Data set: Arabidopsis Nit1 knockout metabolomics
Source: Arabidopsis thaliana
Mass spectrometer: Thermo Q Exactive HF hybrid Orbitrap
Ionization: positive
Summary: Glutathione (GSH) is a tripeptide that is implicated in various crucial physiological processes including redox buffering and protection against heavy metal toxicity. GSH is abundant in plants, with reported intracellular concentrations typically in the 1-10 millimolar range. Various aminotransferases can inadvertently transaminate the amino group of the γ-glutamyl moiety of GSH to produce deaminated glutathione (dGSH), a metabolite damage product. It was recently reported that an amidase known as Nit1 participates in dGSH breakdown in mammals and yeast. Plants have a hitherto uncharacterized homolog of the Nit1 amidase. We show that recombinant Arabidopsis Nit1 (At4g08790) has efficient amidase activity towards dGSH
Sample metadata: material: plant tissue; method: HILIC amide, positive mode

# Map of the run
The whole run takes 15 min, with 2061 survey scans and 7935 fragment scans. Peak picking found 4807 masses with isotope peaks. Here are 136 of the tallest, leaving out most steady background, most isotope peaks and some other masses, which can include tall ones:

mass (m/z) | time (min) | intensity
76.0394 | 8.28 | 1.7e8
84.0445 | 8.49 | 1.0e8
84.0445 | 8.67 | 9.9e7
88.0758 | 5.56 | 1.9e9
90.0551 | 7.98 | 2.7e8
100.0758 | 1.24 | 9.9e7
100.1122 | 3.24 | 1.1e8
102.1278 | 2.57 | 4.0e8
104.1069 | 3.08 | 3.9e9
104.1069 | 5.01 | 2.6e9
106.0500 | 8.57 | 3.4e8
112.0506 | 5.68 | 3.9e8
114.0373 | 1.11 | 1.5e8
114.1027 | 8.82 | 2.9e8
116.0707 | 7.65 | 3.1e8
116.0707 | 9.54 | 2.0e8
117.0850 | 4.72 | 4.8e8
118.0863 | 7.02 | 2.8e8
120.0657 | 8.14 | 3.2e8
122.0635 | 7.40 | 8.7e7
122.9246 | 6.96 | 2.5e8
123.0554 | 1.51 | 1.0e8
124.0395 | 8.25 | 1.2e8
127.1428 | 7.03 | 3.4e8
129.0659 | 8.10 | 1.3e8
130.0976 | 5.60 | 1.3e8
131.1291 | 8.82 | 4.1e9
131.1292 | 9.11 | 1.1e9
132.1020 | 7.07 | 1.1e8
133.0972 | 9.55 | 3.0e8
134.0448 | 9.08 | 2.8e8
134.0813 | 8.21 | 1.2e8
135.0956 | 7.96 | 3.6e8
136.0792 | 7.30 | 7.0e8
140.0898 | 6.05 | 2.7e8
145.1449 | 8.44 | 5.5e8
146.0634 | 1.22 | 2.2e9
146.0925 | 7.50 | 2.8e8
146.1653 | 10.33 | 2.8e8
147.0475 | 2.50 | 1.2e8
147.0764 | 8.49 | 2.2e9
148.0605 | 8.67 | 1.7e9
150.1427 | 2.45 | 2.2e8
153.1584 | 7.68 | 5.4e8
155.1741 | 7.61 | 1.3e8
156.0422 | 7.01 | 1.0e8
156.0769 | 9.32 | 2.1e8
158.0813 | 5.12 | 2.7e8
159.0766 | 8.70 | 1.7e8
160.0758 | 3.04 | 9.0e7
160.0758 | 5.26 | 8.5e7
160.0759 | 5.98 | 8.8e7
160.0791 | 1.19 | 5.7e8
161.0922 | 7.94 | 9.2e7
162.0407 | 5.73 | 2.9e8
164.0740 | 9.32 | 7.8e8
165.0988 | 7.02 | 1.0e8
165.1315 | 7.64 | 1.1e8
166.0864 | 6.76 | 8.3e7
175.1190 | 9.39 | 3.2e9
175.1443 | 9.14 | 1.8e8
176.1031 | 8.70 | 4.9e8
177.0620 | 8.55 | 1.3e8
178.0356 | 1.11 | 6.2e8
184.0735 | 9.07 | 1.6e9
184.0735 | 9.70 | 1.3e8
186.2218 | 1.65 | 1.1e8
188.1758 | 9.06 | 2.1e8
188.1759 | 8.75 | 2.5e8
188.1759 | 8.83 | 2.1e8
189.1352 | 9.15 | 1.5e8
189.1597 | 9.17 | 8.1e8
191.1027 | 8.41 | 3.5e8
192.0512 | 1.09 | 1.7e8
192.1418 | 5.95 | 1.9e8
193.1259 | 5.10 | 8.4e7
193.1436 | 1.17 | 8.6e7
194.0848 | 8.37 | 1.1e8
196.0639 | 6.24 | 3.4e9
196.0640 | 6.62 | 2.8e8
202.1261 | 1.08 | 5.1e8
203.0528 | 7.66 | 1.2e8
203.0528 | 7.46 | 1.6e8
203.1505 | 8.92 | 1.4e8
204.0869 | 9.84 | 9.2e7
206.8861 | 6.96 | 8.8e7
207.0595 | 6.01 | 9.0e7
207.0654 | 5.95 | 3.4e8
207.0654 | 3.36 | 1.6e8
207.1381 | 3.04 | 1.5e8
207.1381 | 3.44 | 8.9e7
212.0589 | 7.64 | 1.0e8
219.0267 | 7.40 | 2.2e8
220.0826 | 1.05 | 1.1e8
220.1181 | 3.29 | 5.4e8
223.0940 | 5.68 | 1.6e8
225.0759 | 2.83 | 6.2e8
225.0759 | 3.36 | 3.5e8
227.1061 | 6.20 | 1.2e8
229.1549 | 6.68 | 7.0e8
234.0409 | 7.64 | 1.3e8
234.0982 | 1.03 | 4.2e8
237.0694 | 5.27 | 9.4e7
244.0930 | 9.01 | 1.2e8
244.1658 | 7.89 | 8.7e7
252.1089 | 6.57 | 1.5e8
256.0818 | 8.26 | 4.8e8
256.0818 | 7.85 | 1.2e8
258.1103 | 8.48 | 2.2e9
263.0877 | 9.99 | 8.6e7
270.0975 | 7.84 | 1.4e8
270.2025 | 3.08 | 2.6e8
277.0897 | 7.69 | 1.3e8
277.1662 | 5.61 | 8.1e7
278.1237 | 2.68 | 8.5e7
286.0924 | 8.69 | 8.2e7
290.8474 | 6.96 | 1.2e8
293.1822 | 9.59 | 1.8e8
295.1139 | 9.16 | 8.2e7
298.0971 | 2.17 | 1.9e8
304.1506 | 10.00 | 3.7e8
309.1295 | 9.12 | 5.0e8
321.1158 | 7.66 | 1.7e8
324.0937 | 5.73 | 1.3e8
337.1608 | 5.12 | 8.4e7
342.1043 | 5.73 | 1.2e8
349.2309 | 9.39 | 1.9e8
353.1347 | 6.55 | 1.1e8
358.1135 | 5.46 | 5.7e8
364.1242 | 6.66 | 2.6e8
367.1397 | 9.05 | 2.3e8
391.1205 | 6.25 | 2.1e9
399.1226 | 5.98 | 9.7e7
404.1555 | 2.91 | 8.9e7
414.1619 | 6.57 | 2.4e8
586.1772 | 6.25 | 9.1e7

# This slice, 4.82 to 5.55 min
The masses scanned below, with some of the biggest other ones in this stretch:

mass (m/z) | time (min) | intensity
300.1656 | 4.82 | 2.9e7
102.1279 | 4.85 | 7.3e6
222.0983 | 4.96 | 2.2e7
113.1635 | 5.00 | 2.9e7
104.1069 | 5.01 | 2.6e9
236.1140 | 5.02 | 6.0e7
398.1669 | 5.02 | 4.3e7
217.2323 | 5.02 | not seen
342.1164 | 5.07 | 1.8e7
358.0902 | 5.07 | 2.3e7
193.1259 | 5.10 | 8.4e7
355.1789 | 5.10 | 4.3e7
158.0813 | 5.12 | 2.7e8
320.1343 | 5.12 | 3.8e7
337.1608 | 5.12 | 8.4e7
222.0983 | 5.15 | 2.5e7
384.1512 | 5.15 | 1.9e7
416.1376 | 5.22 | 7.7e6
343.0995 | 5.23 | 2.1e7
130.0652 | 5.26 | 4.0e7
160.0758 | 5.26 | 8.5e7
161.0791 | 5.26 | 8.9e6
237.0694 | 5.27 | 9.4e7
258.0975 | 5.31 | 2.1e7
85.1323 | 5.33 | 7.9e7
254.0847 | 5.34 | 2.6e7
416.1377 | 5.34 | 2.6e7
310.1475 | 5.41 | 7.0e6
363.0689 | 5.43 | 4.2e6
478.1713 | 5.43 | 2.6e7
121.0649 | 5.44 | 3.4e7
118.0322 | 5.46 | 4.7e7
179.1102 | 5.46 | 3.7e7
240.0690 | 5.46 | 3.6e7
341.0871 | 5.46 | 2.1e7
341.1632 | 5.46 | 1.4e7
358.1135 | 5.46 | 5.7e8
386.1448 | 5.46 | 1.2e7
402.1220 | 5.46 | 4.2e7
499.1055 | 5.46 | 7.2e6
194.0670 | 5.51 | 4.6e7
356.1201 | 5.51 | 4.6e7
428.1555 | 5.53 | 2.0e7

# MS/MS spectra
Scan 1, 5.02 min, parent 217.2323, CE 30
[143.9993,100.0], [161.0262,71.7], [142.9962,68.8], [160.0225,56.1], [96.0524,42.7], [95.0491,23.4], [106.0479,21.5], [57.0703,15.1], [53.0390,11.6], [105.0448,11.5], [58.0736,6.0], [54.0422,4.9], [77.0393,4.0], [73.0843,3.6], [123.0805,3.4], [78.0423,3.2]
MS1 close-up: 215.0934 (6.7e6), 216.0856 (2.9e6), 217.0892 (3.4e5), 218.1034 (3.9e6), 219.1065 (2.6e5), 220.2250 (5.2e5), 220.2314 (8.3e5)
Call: No confident match or formula.

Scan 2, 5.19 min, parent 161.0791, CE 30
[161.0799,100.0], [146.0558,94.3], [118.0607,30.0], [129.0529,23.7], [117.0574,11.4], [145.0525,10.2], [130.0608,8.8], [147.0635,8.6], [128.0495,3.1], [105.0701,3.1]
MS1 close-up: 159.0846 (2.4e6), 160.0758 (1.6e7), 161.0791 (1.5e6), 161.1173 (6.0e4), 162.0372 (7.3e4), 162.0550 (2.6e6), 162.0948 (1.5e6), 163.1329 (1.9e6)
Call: The ion is C10H10NO+. What was isolated is the M+1 isotope of that ion.

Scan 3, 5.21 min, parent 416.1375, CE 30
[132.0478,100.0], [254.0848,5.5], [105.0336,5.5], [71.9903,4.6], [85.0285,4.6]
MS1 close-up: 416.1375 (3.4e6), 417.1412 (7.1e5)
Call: Ion C18H26NO8S+, likely [M+H]+ of C18H25NO8S; structure open.
Annotated peaks:
- 71.9903 = C2H2NS+
- 85.0285 = C4H5O2+
- 105.0336 = C7H5O+
- 132.0478 = C5H10NOS+
- 254.0848 = C12H16NO3S+

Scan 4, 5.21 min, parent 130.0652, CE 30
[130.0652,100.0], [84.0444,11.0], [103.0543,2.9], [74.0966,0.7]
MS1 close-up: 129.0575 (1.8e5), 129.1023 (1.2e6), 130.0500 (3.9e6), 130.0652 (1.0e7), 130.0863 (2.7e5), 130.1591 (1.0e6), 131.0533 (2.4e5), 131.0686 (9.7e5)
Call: The ion is C9H8N+. This scan alone may not settle the call.

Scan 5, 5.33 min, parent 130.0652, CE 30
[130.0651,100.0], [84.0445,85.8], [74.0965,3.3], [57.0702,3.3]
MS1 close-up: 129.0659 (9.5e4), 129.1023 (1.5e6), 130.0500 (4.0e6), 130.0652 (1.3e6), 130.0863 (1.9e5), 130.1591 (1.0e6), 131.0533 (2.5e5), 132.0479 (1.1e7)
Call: The ion is C9H8N+. This scan alone may not settle the call. The spectrum may be mixed.

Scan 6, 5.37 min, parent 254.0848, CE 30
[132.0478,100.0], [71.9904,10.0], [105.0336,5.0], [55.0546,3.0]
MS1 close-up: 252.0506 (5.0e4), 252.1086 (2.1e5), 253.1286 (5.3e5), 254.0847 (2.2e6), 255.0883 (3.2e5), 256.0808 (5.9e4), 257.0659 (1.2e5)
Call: Ion C12H16NO3S+, likely [M+H]+ of C12H15NO3S; structure open. Class: Benzene and substituted derivatives.
Annotated peaks:
- 71.9904 = C2H2NS+
- 105.0336 = C7H5O+
- 132.0478 = C5H10NOS+

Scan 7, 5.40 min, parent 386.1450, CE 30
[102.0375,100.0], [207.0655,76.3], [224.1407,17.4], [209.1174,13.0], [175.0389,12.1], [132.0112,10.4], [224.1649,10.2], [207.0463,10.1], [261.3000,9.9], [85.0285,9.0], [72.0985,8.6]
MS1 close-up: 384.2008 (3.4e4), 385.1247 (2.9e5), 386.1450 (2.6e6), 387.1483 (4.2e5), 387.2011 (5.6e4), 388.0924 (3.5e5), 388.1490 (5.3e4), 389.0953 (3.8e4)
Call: Ion formula probably C17H24NO9+. This scan alone may not settle the call.
Annotated peaks:
- 85.0285 = C4H5O2+
- 175.0389 = C10H7O3+
- 207.0655 = C11H11O4+
- 209.1174 = C12H17O3+
- 224.1407 = C13H20O3+•
- 224.1649 = C13H22NO2+

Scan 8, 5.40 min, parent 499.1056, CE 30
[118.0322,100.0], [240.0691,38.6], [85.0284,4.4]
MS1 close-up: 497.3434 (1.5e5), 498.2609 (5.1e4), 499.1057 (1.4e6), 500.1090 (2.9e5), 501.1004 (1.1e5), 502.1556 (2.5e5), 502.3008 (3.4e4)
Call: [M+NH4]+ of C17H23NO11S2; best candidate, uncertain: Glucomalcomiin, O=C(OCCCC(=NOS(=O)(=O)O)SC1OC(CO)C(O)C(O)C1O)c1ccccc1.
Chance of each structure for C17H23NO11S2 [M+NH4]+:
- Glucomalcomiin, O=C(OCCCC(=NOS(=O)(=O)O)SC1OC(CO)C(O)C(O)C1O)c1ccccc1: 0.64
- O=C(OCCCC(SC1OC(CO)C(O)C(O)C1O)=[N+]([O-])S(=O)(=O)O)c1ccccc1: 0.05
- 2-Benzoyloxy-1-methylethyl glucosinolate, CC(COC(=O)c1ccccc1)C(=NOS(=O)(=O)O)SC1OC(CO)C(O)C(O)C1O: 0.04
- O=C(OCCCC(=NOS(=O)(=O)O)SC1OC(O)C(O)C(O)C1CO)c1ccccc1: 0.04
- something else: 0.23
Annotated peaks:
- 85.0284 = C4H5O2+
- 118.0322 = C4H8NOS+
- 240.0691 = C11H14NO3S+

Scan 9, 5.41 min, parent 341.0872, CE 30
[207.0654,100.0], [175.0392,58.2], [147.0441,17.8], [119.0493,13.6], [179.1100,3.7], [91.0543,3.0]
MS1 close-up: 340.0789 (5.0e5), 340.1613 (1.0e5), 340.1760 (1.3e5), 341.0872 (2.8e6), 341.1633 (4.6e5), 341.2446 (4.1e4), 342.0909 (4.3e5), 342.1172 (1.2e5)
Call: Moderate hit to Sinapoyl malate, COc1cc(C=CC(=O)OC(CC(=O)O)C(=O)O)cc(OC)c1O; C15H16O9 as [M+H]+. The formula is firmer than the structure.
Annotated peaks:
- 91.0543 = C7H7+
- 119.0493 = C8H7O+
- 147.0441 = C9H7O2+
- 175.0392 = C10H7O3+
- 207.0654 = C11H11O4+

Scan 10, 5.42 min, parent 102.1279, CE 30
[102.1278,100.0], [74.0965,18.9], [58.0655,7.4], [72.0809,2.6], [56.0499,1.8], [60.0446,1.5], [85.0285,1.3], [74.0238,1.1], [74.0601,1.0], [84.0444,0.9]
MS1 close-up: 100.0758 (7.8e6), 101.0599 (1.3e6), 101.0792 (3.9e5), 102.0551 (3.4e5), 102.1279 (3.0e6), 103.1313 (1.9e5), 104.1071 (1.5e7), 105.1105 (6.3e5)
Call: [M+H]+ of C6H15N; best candidate, uncertain: Triethylamine, CCN(CC)CC.
Chance of each structure for C6H15N [M+H]+:
- Triethylamine, CCN(CC)CC: 0.52
- something else: 0.48
Annotated peaks:
- 58.0655 = C3H8N+
- 72.0809 = C4H10N+
- 74.0965 = C4H12N+
- 102.1278 = C6H16N+ (precursor)

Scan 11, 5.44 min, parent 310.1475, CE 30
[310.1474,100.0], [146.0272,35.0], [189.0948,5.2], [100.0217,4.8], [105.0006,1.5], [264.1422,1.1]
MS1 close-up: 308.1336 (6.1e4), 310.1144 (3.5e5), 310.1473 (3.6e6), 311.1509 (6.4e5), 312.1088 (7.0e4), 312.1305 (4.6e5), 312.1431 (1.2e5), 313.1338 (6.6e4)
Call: Ion C16H24NO3S+, likely [M+H]+ of C16H23NO3S; structure open. Class: Carboxylic acids and derivatives. This scan alone may not settle the call.
Chance of each structure for C16H23NO3S [M+H]+:
- CCC(C)(C)c1ccc(OCC2NC(C(=O)O)CS2)cc1: 0.15
- Cc1ccc(C(C)(C)C)c(OCC2NC(C(=O)O)CS2)c1: 0.04
- something else: 0.81
Annotated peaks:
- 100.0217 = C4H6NS+
- 105.0006 = C3H5O2S+
- 146.0272 = C5H8NO2S+
- 189.0948 = C9H17O2S+
- 310.1474 = C16H24NO3S+ (precursor)

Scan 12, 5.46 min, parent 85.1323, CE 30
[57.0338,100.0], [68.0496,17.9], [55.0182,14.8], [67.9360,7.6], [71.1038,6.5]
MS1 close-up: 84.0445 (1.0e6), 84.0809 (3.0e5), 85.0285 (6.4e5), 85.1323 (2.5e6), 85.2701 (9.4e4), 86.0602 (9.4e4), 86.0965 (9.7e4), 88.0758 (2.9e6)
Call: Unassigned.

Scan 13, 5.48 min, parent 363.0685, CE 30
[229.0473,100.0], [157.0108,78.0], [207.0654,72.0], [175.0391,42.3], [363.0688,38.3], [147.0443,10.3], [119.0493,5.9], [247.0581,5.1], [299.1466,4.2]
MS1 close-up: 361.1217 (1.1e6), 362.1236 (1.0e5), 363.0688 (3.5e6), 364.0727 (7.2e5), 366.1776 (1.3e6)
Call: Likely Sinapoyl malate, COc1cc(C=CC(=O)OC(CC(=O)O)C(=O)O)cc(OC)c1O (C15H16O9, [M+Na]+). Class: Cinnamic acids and derivatives.
Chance of each structure for C15H16O9 [M+Na]+:
- Sinapoyl malate, COc1cc(C=CC(=O)OC(CC(=O)O)C(=O)O)cc(OC)c1O: 0.83
- something else: 0.17
Annotated peaks:
- 119.0493 = C8H7O+
- 147.0443 = C9H7O2+ coumaroyl acylium
- 157.0108 = C4H6NaO5+
- 175.0391 = C10H7O3+
- 207.0654 = C11H11O4+ from *C(=O)C=Cc1cc(OC)c(O)c(OC)c1
- 229.0473 = C11H10NaO4+
- 247.0581 = C11H12NaO5+
- 363.0688 = C15H16NaO9+ (precursor)

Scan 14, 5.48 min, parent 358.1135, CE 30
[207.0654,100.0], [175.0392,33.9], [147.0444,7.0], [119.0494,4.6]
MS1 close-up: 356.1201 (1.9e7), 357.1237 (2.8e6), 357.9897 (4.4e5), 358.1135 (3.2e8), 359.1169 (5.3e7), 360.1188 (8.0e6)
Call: Appears at about the same time as scan 9, and the two masses fit one molecule, C15H16O9, as [M+H]+ there and [M+NH4]+ here. [M+NH4]+ of C15H16O9; best candidate, uncertain: Sinapoyl malate, COc1cc(C=CC(=O)OC(CC(=O)O)C(=O)O)cc(OC)c1O.
Chance of each structure for C15H16O9 [M+NH4]+:
- Sinapoyl malate, COc1cc(C=CC(=O)OC(CC(=O)O)C(=O)O)cc(OC)c1O: 0.55
- something else: 0.45
Annotated peaks:
- 119.0494 = C8H7O+
- 147.0444 = C9H7O2+
- 175.0392 = C10H7O3+
- 207.0654 = C11H11O4+

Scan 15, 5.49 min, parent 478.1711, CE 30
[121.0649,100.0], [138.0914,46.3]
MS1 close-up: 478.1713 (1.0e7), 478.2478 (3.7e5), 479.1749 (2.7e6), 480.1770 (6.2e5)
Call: Ion formula probably C23H28NO10+.
Annotated peaks:
- 121.0649 = C8H9O+
- 138.0914 = C8H12NO+

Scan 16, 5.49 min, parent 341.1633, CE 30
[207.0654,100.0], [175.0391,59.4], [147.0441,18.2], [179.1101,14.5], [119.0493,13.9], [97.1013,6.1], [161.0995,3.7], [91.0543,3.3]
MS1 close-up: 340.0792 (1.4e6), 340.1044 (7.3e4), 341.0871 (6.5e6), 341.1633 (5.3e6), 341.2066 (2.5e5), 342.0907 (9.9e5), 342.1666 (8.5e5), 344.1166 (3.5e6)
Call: Fragments with one fitting formula: 97.1013 C7H13+. Tentative formulas, best first: C16H26N2O4P+ 0.09. The spectrum may be mixed.

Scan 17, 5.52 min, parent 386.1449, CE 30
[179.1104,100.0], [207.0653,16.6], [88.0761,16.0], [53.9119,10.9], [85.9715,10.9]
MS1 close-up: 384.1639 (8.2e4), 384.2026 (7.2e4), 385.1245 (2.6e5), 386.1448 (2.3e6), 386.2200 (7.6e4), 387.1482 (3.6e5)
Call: The ion is C17H24NO9+. This scan alone may not settle the call. Some main peaks are unassigned, so the spectrum may be mixed.

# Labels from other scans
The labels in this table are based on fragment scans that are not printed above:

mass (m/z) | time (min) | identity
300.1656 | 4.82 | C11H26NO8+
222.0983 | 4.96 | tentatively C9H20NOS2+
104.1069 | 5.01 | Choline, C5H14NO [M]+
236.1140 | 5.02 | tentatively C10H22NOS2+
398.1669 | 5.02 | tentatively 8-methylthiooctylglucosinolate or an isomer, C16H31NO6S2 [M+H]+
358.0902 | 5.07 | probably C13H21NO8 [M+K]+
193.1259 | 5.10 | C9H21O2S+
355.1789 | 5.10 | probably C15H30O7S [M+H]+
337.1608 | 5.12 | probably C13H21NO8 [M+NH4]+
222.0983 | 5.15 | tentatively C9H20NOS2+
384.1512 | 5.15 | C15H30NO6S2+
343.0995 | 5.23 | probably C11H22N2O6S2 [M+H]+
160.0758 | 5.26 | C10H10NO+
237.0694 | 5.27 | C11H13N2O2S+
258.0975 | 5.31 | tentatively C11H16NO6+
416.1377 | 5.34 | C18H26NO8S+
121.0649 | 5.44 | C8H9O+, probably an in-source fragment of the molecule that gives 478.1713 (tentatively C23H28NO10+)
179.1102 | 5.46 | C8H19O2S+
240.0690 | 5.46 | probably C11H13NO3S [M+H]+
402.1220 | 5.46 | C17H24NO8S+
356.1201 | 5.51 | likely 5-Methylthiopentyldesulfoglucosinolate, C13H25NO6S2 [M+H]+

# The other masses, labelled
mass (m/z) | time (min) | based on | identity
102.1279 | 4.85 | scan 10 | tentatively Triethylamine, C6H15N [M+H]+, usually a lab contaminant
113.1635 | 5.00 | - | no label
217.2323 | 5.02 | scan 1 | no label
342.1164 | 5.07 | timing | probably [M+Na]+ of the molecule that gives 358.0902 (C13H21NO8)
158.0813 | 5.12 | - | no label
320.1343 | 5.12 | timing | probably [M+H]+ of the molecule that gives 337.1608 (C13H21NO8)
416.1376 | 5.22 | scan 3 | probably C18H25NO8S [M+H]+
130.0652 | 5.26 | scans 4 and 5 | probably C9H8N+
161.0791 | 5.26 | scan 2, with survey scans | probably an isotope peak of 160.0758
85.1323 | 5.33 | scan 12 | no label
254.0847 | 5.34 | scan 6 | probably C12H15NO3S [M+H]+
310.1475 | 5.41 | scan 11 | probably C16H23NO3S [M+H]+
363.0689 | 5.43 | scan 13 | likely Sinapoyl malate, C15H16O9 [M+Na]+
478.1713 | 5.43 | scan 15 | tentatively C23H28NO10+
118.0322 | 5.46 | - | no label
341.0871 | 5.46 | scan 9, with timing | probably [M+H]+ of the molecule that gives 358.1135 (tentatively Sinapoyl malate)
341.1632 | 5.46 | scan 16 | no label
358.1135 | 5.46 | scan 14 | tentatively Sinapoyl malate, C15H16O9 [M+NH4]+
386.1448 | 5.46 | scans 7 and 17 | tentatively C17H24NO9+
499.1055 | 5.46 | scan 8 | tentatively Glucomalcomiin, C17H23NO11S2 [M+NH4]+
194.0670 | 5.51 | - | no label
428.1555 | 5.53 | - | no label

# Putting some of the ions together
- At 5.07 min, 2 masses probably come from one molecule, C13H21NO8: 358.0902 [M+K]+ and 342.1164 [M+Na]+.
- At 5.12 min, 2 masses probably come from one molecule, C13H21NO8: 337.1608 [M+NH4]+ and 320.1343 [M+H]+.
- At 5.46 min, 2 masses probably come from one molecule, tentatively Sinapoyl malate (C15H16O9): 358.1135 [M+NH4]+ and 341.0871 [M+H]+.